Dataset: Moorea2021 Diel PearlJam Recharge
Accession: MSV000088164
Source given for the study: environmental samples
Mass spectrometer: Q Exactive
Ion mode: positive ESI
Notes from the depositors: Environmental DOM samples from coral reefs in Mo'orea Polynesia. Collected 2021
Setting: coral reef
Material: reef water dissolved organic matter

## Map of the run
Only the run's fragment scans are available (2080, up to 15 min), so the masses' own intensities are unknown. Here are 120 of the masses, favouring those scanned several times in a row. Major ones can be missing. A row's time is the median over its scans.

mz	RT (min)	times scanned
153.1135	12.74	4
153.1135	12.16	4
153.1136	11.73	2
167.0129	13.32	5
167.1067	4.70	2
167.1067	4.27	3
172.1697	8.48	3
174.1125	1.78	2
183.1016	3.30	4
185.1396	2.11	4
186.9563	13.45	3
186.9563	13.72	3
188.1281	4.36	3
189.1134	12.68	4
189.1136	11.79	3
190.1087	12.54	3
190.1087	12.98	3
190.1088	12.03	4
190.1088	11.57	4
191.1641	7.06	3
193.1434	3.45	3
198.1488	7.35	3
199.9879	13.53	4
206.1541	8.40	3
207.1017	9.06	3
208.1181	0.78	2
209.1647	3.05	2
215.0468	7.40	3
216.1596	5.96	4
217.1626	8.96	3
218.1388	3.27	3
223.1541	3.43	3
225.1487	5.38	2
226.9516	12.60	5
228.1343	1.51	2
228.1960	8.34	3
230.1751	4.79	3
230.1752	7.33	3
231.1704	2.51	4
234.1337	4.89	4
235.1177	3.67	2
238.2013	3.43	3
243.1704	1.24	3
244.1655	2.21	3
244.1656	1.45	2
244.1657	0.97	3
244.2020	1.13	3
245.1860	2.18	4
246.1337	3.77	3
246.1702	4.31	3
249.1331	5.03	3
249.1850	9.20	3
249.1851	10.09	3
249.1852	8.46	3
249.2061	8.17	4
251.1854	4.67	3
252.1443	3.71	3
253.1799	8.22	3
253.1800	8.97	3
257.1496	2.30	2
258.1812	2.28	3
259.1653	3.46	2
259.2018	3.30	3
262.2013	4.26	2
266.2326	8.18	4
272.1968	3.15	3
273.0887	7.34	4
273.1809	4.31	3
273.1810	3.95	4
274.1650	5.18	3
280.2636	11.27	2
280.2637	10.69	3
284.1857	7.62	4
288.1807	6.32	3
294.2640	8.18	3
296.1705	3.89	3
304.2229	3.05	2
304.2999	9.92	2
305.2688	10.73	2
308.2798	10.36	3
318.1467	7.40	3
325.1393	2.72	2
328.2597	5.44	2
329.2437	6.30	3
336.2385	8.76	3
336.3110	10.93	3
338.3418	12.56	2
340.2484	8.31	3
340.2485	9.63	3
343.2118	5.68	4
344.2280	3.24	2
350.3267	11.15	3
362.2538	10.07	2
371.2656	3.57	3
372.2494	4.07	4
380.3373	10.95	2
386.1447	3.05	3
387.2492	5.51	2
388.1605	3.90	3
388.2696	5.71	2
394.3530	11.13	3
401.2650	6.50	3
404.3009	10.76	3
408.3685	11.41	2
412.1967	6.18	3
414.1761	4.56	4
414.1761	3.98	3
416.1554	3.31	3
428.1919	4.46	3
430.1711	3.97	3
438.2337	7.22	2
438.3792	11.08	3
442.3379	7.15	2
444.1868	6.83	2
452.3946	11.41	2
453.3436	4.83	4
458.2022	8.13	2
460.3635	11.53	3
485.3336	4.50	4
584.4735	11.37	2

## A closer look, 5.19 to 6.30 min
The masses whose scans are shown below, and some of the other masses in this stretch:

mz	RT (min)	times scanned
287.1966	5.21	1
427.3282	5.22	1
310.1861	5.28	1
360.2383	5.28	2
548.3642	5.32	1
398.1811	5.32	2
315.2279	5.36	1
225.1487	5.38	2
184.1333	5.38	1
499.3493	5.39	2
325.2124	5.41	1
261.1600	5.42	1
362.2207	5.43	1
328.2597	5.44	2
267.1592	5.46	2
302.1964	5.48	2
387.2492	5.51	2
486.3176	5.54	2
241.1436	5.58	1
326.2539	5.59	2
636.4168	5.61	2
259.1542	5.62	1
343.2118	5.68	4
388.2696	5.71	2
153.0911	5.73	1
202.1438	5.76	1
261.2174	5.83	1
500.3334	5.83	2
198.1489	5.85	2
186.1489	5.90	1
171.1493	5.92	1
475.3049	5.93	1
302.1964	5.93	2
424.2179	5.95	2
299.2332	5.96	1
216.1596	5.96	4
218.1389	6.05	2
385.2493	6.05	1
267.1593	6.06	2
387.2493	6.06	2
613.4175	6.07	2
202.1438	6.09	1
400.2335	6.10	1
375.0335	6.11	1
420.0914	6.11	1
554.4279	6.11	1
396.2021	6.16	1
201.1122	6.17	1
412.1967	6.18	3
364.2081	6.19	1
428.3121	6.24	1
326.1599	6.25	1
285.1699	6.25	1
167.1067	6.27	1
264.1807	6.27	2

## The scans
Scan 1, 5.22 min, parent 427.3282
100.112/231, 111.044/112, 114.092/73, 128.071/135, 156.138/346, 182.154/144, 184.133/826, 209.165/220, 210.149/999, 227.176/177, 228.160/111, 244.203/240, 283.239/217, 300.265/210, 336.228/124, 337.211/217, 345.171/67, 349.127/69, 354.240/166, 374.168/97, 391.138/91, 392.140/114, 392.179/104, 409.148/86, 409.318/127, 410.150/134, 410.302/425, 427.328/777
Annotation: Likely formula C22H42N4O4 ([M+H]+, ion C22H43N4O4+).
Peak formulas, by exact mass:
  m/z 427.328 precursor
  m/z 410.302 C22H40N3O4+
  m/z 409.318 C22H41N4O3+
  m/z 354.240 C18H32N3O4+
  m/z 300.265 C16H34N3O2+
  m/z 283.239 C16H31N2O2+
  m/z 244.203 C12H26N3O2+
  m/z 228.160 C12H22NO3+
  m/z 227.176 C12H23N2O2+
  m/z 210.149 C12H20NO2+
  m/z 209.165 C12H21N2O+
  m/z 184.133 C10H18NO2+
  m/z 182.154 C11H20NO+
  m/z 156.138 C9H18NO+
  m/z 128.071 C6H10NO2+
  m/z 114.092 C6H12NO+
  m/z 111.044 C6H7O2+
  m/z 100.112 C6H14N+

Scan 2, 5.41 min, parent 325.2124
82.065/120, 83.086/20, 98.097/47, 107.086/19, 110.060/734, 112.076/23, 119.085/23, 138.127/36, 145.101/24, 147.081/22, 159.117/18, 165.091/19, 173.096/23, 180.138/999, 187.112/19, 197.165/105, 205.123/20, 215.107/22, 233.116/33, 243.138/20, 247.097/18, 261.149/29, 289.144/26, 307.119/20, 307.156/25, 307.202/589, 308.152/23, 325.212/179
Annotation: Ion formula C17H29N2O4+; adduct and structure open.
Peak formulas, by exact mass:
  m/z 325.212 precursor
  m/z 307.202 C17H27N2O3+
  m/z 197.165 C11H21N2O+
  m/z 180.138 C11H18NO+
  m/z 110.060 C6H8NO+
  m/z 98.097 C6H12N+
  m/z 82.065 C5H8N+

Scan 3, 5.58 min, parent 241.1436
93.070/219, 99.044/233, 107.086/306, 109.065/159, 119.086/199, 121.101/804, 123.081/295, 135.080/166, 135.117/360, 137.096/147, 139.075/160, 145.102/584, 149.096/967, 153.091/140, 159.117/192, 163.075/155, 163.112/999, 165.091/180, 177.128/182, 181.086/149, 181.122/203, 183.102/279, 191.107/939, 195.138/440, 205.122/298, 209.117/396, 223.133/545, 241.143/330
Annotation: Likely formula C13H20O4 ([M+H]+, ion C13H21O4+).
Peak formulas, by exact mass:
  m/z 241.143 precursor
  m/z 223.133 C13H19O3+
  m/z 209.117 C12H17O3+
  m/z 205.122 C13H17O2+
  m/z 195.138 C12H19O2+
  m/z 191.107 C12H15O2+
  m/z 183.102 C10H15O3+
  m/z 181.122 C11H17O2+
  m/z 181.086 C10H13O3+
  m/z 177.128 C12H17O+
  m/z 165.091 C10H13O2+
  m/z 163.112 C11H15O+
  m/z 163.075 C10H11O2+
  m/z 159.117 C12H15+
  m/z 153.091 C9H13O2+
  m/z 149.096 C10H13O+
  m/z 145.102 C11H13+
  m/z 139.075 C8H11O2+
  m/z 137.096 C9H13O+
  m/z 135.117 C10H15+
  m/z 135.080 C9H11O+
  m/z 123.081 C8H11O+
  m/z 121.101 C9H13+
  m/z 119.086 C9H11+
  m/z 109.065 C7H9O+
  m/z 107.086 C8H11+
  m/z 99.044 C5H7O2+
  m/z 93.070 C7H9+

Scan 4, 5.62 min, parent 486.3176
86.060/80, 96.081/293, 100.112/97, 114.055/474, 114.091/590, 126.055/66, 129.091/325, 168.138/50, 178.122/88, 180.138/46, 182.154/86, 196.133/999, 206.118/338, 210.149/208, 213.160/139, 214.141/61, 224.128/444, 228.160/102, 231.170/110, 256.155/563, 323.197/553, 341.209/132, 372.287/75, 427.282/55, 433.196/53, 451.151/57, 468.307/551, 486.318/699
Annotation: Likely formula C24H43N3O7 ([M+H]+, ion C24H44N3O7+).
Peak formulas, by exact mass:
  m/z 486.318 precursor
  m/z 468.307 C24H42N3O6+
  m/z 427.282 C22H39N2O6+
  m/z 323.197 C17H27N2O4+
  m/z 256.155 C13H22NO4+
  m/z 231.170 C11H23N2O3+
  m/z 228.160 C12H22NO3+
  m/z 224.128 C12H18NO3+
  m/z 213.160 C11H21N2O2+
  m/z 210.149 C12H20NO2+
  m/z 206.118 C12H16NO2+
  m/z 196.133 C11H18NO2+
  m/z 182.154 C11H20NO+
  m/z 180.138 C11H18NO+
  m/z 178.122 C11H16NO+
  m/z 168.138 C10H18NO+
  m/z 129.091 C7H13O2+
  m/z 126.055 C6H8NO2+
  m/z 114.091 C6H12NO+
  m/z 114.055 C5H8NO2+
  m/z 100.112 C6H14N+
  m/z 96.081 C6H10N+
  m/z 86.060 C4H8NO+

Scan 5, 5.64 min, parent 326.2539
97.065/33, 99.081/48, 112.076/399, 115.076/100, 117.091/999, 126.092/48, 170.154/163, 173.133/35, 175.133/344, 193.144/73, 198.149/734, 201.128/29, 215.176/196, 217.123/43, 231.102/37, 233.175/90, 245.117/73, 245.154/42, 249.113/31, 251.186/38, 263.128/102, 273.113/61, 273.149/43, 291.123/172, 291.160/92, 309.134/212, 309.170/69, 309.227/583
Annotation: Ion formula C15H36NO6+; adduct and structure open. Class: Organooxygen compounds.
Peak formulas, by exact mass:
  m/z 309.227 C15H33O6+
  m/z 233.175 C12H25O4+
  m/z 193.144 C9H21O4+
  m/z 175.133 C9H19O3+
  m/z 170.154 C10H20NO+
  m/z 117.091 C6H13O2+
  m/z 115.076 C6H11O2+
  m/z 99.081 C6H11O+

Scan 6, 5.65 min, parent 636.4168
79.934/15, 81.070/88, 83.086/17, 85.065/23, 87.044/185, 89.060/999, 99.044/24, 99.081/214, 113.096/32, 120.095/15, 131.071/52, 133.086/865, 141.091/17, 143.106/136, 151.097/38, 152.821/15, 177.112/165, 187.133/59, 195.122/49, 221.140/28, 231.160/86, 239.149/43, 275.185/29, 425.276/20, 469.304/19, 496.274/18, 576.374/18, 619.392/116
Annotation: Likely formula C28H58O14 ([M+NH4]+, ion C28H62NO14+).
Peak formulas, by exact mass:
  m/z 619.392 C28H59O14+
  m/z 239.149 C10H23O6+
  m/z 231.160 C12H23O4+
  m/z 195.122 C8H19O5+
  m/z 187.133 C10H19O3+
  m/z 177.112 C8H17O4+
  m/z 143.106 C8H15O2+
  m/z 133.086 C6H13O3+
  m/z 131.071 C6H11O3+
  m/z 99.081 C6H11O+
  m/z 89.060 C4H9O2+
  m/z 87.044 C4H7O2+
  m/z 81.070 C6H9+

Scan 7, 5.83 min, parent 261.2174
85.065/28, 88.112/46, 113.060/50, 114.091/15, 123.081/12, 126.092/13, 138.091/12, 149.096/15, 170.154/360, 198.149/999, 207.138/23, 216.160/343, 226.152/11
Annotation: Ion formula C13H29N2O3+; adduct and structure open.
Peak formulas, by exact mass:
  m/z 216.160 C11H22NO3+
  m/z 198.149 C11H20NO2+
  m/z 170.154 C10H20NO+
  m/z 113.060 C6H9O2+
  m/z 88.112 C5H14N+

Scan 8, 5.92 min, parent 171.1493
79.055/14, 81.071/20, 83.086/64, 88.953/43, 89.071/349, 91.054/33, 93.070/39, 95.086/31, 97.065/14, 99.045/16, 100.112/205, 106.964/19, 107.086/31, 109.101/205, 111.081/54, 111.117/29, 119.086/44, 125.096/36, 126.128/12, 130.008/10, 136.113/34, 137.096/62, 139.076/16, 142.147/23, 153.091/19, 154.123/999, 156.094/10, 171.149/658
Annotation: Likely formula C9H18N2O ([M+H]+, ion C9H19N2O+).
Peak formulas, by exact mass:
  m/z 171.149 precursor
  m/z 154.123 C9H16NO+
  m/z 111.081 C7H11O+
  m/z 109.101 C8H13+
  m/z 100.112 C6H14N+
  m/z 89.071 C3H9N2O+
  m/z 83.086 C6H11+
Ranked candidates for C9H18N2O [M+H]+:
  2-[1-(aminomethyl)cyclohexyl]acetamide, NCC1(CC(N)=O)CCCCC1 (18%)
  7-(3-aminopropyl)azepan-2-one, NCCCC1CCCCC(=O)N1 (3%)
  other (79%)

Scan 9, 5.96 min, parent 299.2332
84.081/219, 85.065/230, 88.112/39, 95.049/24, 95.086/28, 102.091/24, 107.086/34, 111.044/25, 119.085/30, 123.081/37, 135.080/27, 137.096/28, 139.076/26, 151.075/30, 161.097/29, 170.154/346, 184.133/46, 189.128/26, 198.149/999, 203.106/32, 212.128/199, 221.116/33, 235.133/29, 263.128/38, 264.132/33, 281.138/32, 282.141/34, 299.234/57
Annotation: Likely formula C16H30N2O3 ([M+H]+, ion C16H31N2O3+).
Peak formulas, by exact mass:
  m/z 299.234 precursor
  m/z 212.128 C11H18NO3+
  m/z 198.149 C11H20NO2+
  m/z 184.133 C10H18NO2+
  m/z 170.154 C10H20NO+
  m/z 85.065 C5H9O+
  m/z 84.081 C5H10N+

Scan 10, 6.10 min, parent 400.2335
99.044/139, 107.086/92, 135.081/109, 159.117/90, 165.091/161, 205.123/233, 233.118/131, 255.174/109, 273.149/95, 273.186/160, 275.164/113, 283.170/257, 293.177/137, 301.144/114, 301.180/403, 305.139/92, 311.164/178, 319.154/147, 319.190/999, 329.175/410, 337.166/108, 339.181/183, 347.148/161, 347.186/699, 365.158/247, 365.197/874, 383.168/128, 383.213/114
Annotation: Likely formula C20H30O7 ([M+NH4]+, ion C20H34NO7+).
Peak formulas, by exact mass:
  m/z 365.197 C20H29O6+
  m/z 347.186 C20H27O5+
  m/z 339.181 C18H27O6+
  m/z 337.166 C18H25O6+
  m/z 329.175 C20H25O4+
  m/z 319.190 C19H27O4+
  m/z 319.154 C18H23O5+
  m/z 311.164 C20H23O3+
  m/z 305.139 C17H21O5+
  m/z 301.180 C19H25O3+
  m/z 301.144 C18H21O4+
  m/z 283.170 C19H23O2+
  m/z 275.164 C17H23O3+
  m/z 273.186 C18H25O2+
  m/z 273.149 C17H21O3+
  m/z 255.174 C18H23O+
  m/z 205.123 C13H17O2+
  m/z 165.091 C10H13O2+
  m/z 159.117 C12H15+
  m/z 135.081 C9H11O+
  m/z 107.086 C8H11+
  m/z 99.044 C5H7O2+

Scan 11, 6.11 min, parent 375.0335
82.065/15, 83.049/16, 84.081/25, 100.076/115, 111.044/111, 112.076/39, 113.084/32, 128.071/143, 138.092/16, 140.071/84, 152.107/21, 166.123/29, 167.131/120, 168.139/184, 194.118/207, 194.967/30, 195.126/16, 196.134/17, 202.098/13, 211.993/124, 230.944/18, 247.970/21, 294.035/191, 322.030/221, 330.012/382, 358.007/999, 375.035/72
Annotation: Precursor loses NH3 to 358.007, CH3NO to 330.012. Formula candidates: C11H12N4O9P+, score 0.51; C15H17Cl2N2O3S+, score 0.46. The first would be C11H11N4O9P as [M+H]+. Under C11H12N4O9P+: assigned ions: 358.007 C11H9N3O9P+, 330.012 C10H9N3O8P+, 140.071 C7H10NO2+, 111.044 C6H7O2+.

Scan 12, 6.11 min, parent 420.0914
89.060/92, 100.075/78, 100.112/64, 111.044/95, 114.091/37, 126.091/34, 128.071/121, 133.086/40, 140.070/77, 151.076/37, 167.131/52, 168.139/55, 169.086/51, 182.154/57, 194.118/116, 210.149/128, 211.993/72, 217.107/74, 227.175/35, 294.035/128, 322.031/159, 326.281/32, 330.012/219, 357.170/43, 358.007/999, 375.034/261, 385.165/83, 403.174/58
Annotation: Precursor loses C2H7N to 375.034. Fragments with one fitting formula: 169.086 C9H13O3+, 168.139 C10H18NO+, 140.070 C7H10NO2+, 128.071 C6H10NO2+, 111.044 C6H7O2+, 100.112 C6H14N+, 100.075 C5H10NO+, 89.060 C4H9O2+.

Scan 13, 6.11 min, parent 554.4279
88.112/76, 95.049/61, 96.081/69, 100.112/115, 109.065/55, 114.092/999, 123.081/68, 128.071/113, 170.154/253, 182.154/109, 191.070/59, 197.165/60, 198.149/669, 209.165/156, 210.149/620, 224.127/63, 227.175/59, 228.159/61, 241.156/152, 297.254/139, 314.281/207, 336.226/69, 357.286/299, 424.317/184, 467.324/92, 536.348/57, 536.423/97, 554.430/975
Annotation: Likely formula C29H55N5O5 ([M+H]+, ion C29H56N5O5+).
Peak formulas, by exact mass:
  m/z 554.430 precursor
  m/z 467.324 C24H43N4O5+
  m/z 424.317 C23H42N3O4+
  m/z 357.286 C18H37N4O3+
  m/z 314.281 C17H36N3O2+
  m/z 297.254 C17H33N2O2+
  m/z 241.156 C12H21N2O3+
  m/z 228.159 C12H22NO3+
  m/z 227.175 C12H23N2O2+
  m/z 210.149 C12H20NO2+
  m/z 209.165 C12H21N2O+
  m/z 198.149 C11H20NO2+
  m/z 197.165 C11H21N2O+
  m/z 191.070 C11H11O3+
  m/z 182.154 C11H20NO+
  m/z 170.154 C10H20NO+
  m/z 128.071 C6H10NO2+
  m/z 123.081 C8H11O+
  m/z 114.092 C6H12NO+
  m/z 109.065 C7H9O+
  m/z 100.112 C6H14N+
  m/z 96.081 C6H10N+
  m/z 95.049 C6H7O+
  m/z 88.112 C5H14N+

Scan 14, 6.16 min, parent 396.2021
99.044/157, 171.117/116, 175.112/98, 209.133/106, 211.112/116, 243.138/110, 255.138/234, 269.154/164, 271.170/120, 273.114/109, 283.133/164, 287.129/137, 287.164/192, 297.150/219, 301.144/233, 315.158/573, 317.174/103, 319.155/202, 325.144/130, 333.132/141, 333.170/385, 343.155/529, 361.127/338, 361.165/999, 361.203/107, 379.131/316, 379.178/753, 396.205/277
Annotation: Likely formula C20H26O7 ([M+NH4]+, ion C20H30NO7+).
Peak formulas, by exact mass:
  m/z 396.205 precursor
  m/z 361.165 C20H25O6+
  m/z 343.155 C20H23O5+
  m/z 333.170 C19H25O5+
  m/z 325.144 C20H21O4+
  m/z 319.155 C18H23O5+
  m/z 301.144 C18H21O4+
  m/z 297.150 C19H21O3+
  m/z 287.164 C18H23O3+
  m/z 287.129 C17H19O4+
  m/z 283.133 C18H19O3+
  m/z 271.170 C18H23O2+
  m/z 269.154 C18H21O2+
  m/z 255.138 C17H19O2+
  m/z 243.138 C16H19O2+
  m/z 211.112 C15H15O+
  m/z 209.133 C16H17+
  m/z 175.112 C12H15O+
  m/z 171.117 C13H15+
  m/z 99.044 C5H7O2+

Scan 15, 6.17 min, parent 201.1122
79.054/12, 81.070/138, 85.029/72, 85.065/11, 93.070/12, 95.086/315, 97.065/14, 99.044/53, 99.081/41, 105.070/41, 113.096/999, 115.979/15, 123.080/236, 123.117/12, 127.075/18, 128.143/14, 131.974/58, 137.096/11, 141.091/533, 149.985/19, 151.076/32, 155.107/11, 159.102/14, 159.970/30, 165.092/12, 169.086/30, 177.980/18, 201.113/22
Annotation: Ion formula C10H17O4+; adduct and structure open.
Peak formulas, by exact mass:
  m/z 201.113 precursor
  m/z 141.091 C8H13O2+
  m/z 123.080 C8H11O+
  m/z 113.096 C7H13O+
  m/z 105.070 C8H9+
  m/z 99.081 C6H11O+
  m/z 99.044 C5H7O2+
  m/z 95.086 C7H11+
  m/z 85.029 C4H5O2+
  m/z 81.070 C6H9+

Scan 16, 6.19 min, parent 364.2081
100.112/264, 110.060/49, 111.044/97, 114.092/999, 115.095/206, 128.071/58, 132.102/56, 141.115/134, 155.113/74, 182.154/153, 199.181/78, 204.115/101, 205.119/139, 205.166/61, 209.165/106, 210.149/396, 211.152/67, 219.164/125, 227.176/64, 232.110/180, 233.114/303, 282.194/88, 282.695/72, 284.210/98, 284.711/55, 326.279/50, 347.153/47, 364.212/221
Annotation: Fragments with one fitting formula: 132.102 C6H14NO2+, 128.071 C6H10NO2+, 114.092 C6H12NO+, 111.044 C6H7O2+, 100.112 C6H14N+. Formula candidates: C15H30N3O7+, score 0.33.

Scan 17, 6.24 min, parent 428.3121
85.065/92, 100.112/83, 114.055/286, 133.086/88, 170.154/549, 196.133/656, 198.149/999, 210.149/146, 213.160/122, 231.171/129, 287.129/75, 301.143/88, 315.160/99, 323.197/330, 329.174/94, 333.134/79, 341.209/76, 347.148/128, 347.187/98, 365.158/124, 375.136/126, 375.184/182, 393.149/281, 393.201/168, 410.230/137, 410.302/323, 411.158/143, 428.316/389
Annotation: Likely formula C22H41N3O5 ([M+H]+, ion C22H42N3O5+).
Peak formulas, by exact mass:
  m/z 428.316 precursor
  m/z 410.302 C22H40N3O4+
  m/z 231.171 C11H23N2O3+
  m/z 213.160 C11H21N2O2+
  m/z 210.149 C12H20NO2+
  m/z 198.149 C11H20NO2+
  m/z 196.133 C11H18NO2+
  m/z 170.154 C10H20NO+
  m/z 114.055 C5H8NO2+
  m/z 100.112 C6H14N+
  m/z 85.065 C5H9O+

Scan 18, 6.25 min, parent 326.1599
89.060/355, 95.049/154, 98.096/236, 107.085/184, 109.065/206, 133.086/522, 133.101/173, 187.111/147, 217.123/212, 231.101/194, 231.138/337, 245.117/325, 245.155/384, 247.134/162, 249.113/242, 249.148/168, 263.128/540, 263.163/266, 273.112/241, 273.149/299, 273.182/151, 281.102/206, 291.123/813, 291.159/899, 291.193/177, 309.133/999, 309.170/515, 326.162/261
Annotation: Ion formula C16H24NO6+; adduct and structure open.
Peak formulas, by exact mass:
  m/z 326.162 precursor
  m/z 309.133 C16H21O6+
  m/z 291.123 C16H19O5+
  m/z 281.102 C14H17O6+
  m/z 273.112 C16H17O4+
  m/z 263.128 C15H19O4+
  m/z 249.148 C15H21O3+
  m/z 249.113 C14H17O4+
  m/z 247.134 C15H19O3+
  m/z 245.117 C15H17O3+
  m/z 231.138 C15H19O2+
  m/z 231.101 C14H15O3+
  m/z 217.123 C14H17O2+
  m/z 187.111 C13H15O+
  m/z 133.101 C10H13+
  m/z 133.086 C6H13O3+
  m/z 109.065 C7H9O+
  m/z 107.085 C8H11+
  m/z 95.049 C6H7O+
  m/z 89.060 C4H9O2+

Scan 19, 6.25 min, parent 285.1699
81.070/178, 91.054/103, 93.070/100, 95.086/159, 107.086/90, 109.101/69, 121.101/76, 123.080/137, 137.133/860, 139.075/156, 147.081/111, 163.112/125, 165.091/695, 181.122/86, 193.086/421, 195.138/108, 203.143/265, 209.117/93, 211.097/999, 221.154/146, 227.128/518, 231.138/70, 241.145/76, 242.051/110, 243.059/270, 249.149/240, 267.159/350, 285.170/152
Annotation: Ion formula C15H25O5+; adduct and structure open.
Peak formulas, by exact mass:
  m/z 285.170 precursor
  m/z 267.159 C15H23O4+
  m/z 249.149 C15H21O3+
  m/z 231.138 C15H19O2+
  m/z 227.128 C12H19O4+
  m/z 221.154 C14H21O2+
  m/z 211.097 C11H15O4+
  m/z 209.117 C12H17O3+
  m/z 203.143 C14H19O+
  m/z 195.138 C12H19O2+
  m/z 181.122 C11H17O2+
  m/z 165.091 C10H13O2+
  m/z 163.112 C11H15O+
  m/z 147.081 C10H11O+
  m/z 139.075 C8H11O2+
  m/z 137.133 C10H17+
  m/z 123.080 C8H11O+
  m/z 121.101 C9H13+
  m/z 109.101 C8H13+
  m/z 107.086 C8H11+
  m/z 95.086 C7H11+
  m/z 93.070 C7H9+
  m/z 91.054 C7H7+
  m/z 81.070 C6H9+

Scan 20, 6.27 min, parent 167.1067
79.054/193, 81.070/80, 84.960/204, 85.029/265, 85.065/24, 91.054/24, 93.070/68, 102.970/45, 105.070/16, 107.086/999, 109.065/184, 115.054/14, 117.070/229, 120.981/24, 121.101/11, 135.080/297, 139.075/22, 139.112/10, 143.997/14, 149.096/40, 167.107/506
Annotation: Ion formula C10H15O2+; adduct and structure open.
Peak formulas, by exact mass:
  m/z 167.107 precursor
  m/z 149.096 C10H13O+
  m/z 135.080 C9H11O+
  m/z 117.070 C9H9+
  m/z 109.065 C7H9O+
  m/z 107.086 C8H11+
  m/z 93.070 C7H9+
  m/z 85.029 C4H5O2+
  m/z 81.070 C6H9+
  m/z 79.054 C6H7+

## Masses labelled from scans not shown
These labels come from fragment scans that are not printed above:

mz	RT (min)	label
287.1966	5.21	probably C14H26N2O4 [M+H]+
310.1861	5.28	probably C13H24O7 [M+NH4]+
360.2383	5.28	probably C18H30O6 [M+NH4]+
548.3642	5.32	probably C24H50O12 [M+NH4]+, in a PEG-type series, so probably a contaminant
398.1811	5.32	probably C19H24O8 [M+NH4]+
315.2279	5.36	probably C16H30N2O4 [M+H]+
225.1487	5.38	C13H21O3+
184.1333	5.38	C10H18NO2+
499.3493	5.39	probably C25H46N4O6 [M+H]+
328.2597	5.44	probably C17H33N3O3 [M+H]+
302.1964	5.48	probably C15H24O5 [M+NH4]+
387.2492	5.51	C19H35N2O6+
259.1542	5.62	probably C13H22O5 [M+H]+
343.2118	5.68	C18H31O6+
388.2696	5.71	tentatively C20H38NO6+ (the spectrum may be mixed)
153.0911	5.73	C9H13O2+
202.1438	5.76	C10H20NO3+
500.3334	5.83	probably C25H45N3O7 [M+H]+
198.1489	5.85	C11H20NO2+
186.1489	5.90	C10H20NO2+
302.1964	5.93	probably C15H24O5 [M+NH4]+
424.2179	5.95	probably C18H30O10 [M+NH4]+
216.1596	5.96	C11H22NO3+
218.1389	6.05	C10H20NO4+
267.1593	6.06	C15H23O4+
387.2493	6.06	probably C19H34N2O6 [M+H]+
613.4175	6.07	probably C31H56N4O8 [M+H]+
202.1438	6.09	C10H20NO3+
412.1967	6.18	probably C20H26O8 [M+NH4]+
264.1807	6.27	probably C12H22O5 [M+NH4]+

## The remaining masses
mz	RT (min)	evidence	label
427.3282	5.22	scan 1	probably C22H42N4O4 [M+H]+
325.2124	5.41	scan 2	C17H29N2O4+
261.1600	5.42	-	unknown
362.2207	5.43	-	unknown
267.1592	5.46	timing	probably [M+H-H2O]+ of the molecule that gives 302.1964 (C15H24O5)
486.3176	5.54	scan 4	probably C24H43N3O7 [M+H]+
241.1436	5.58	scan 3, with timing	probably [M+H-H2O]+ of the molecule that gives 259.1542 (C13H22O5)
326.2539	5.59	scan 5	C15H36NO6+
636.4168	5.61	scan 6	probably C28H58O14 [M+NH4]+, in a PEG-type series, so probably a contaminant
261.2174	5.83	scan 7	C13H29N2O3+
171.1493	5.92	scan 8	probably C9H18N2O [M+H]+
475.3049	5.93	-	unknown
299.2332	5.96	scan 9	probably C16H30N2O3 [M+H]+
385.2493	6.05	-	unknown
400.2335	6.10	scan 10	probably C20H30O7 [M+NH4]+
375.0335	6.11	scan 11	unknown
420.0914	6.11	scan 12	unknown
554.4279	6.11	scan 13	probably C29H55N5O5 [M+H]+
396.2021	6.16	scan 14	probably C20H26O7 [M+NH4]+
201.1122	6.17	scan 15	C10H17O4+
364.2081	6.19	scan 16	unknown
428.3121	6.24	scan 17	probably C22H41N3O5 [M+H]+
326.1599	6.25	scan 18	C16H24NO6+
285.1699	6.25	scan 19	C15H25O5+
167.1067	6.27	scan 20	C10H15O2+

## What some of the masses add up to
- At 5.48 min, 2 masses probably come from one molecule, C15H24O5: 302.1964 [M+NH4]+ and 267.1592 [M+H-H2O]+.
- At 5.62 min, 2 masses probably come from one molecule, C13H22O5: 259.1542 [M+H]+ and 241.1436 [M+H-H2O]+.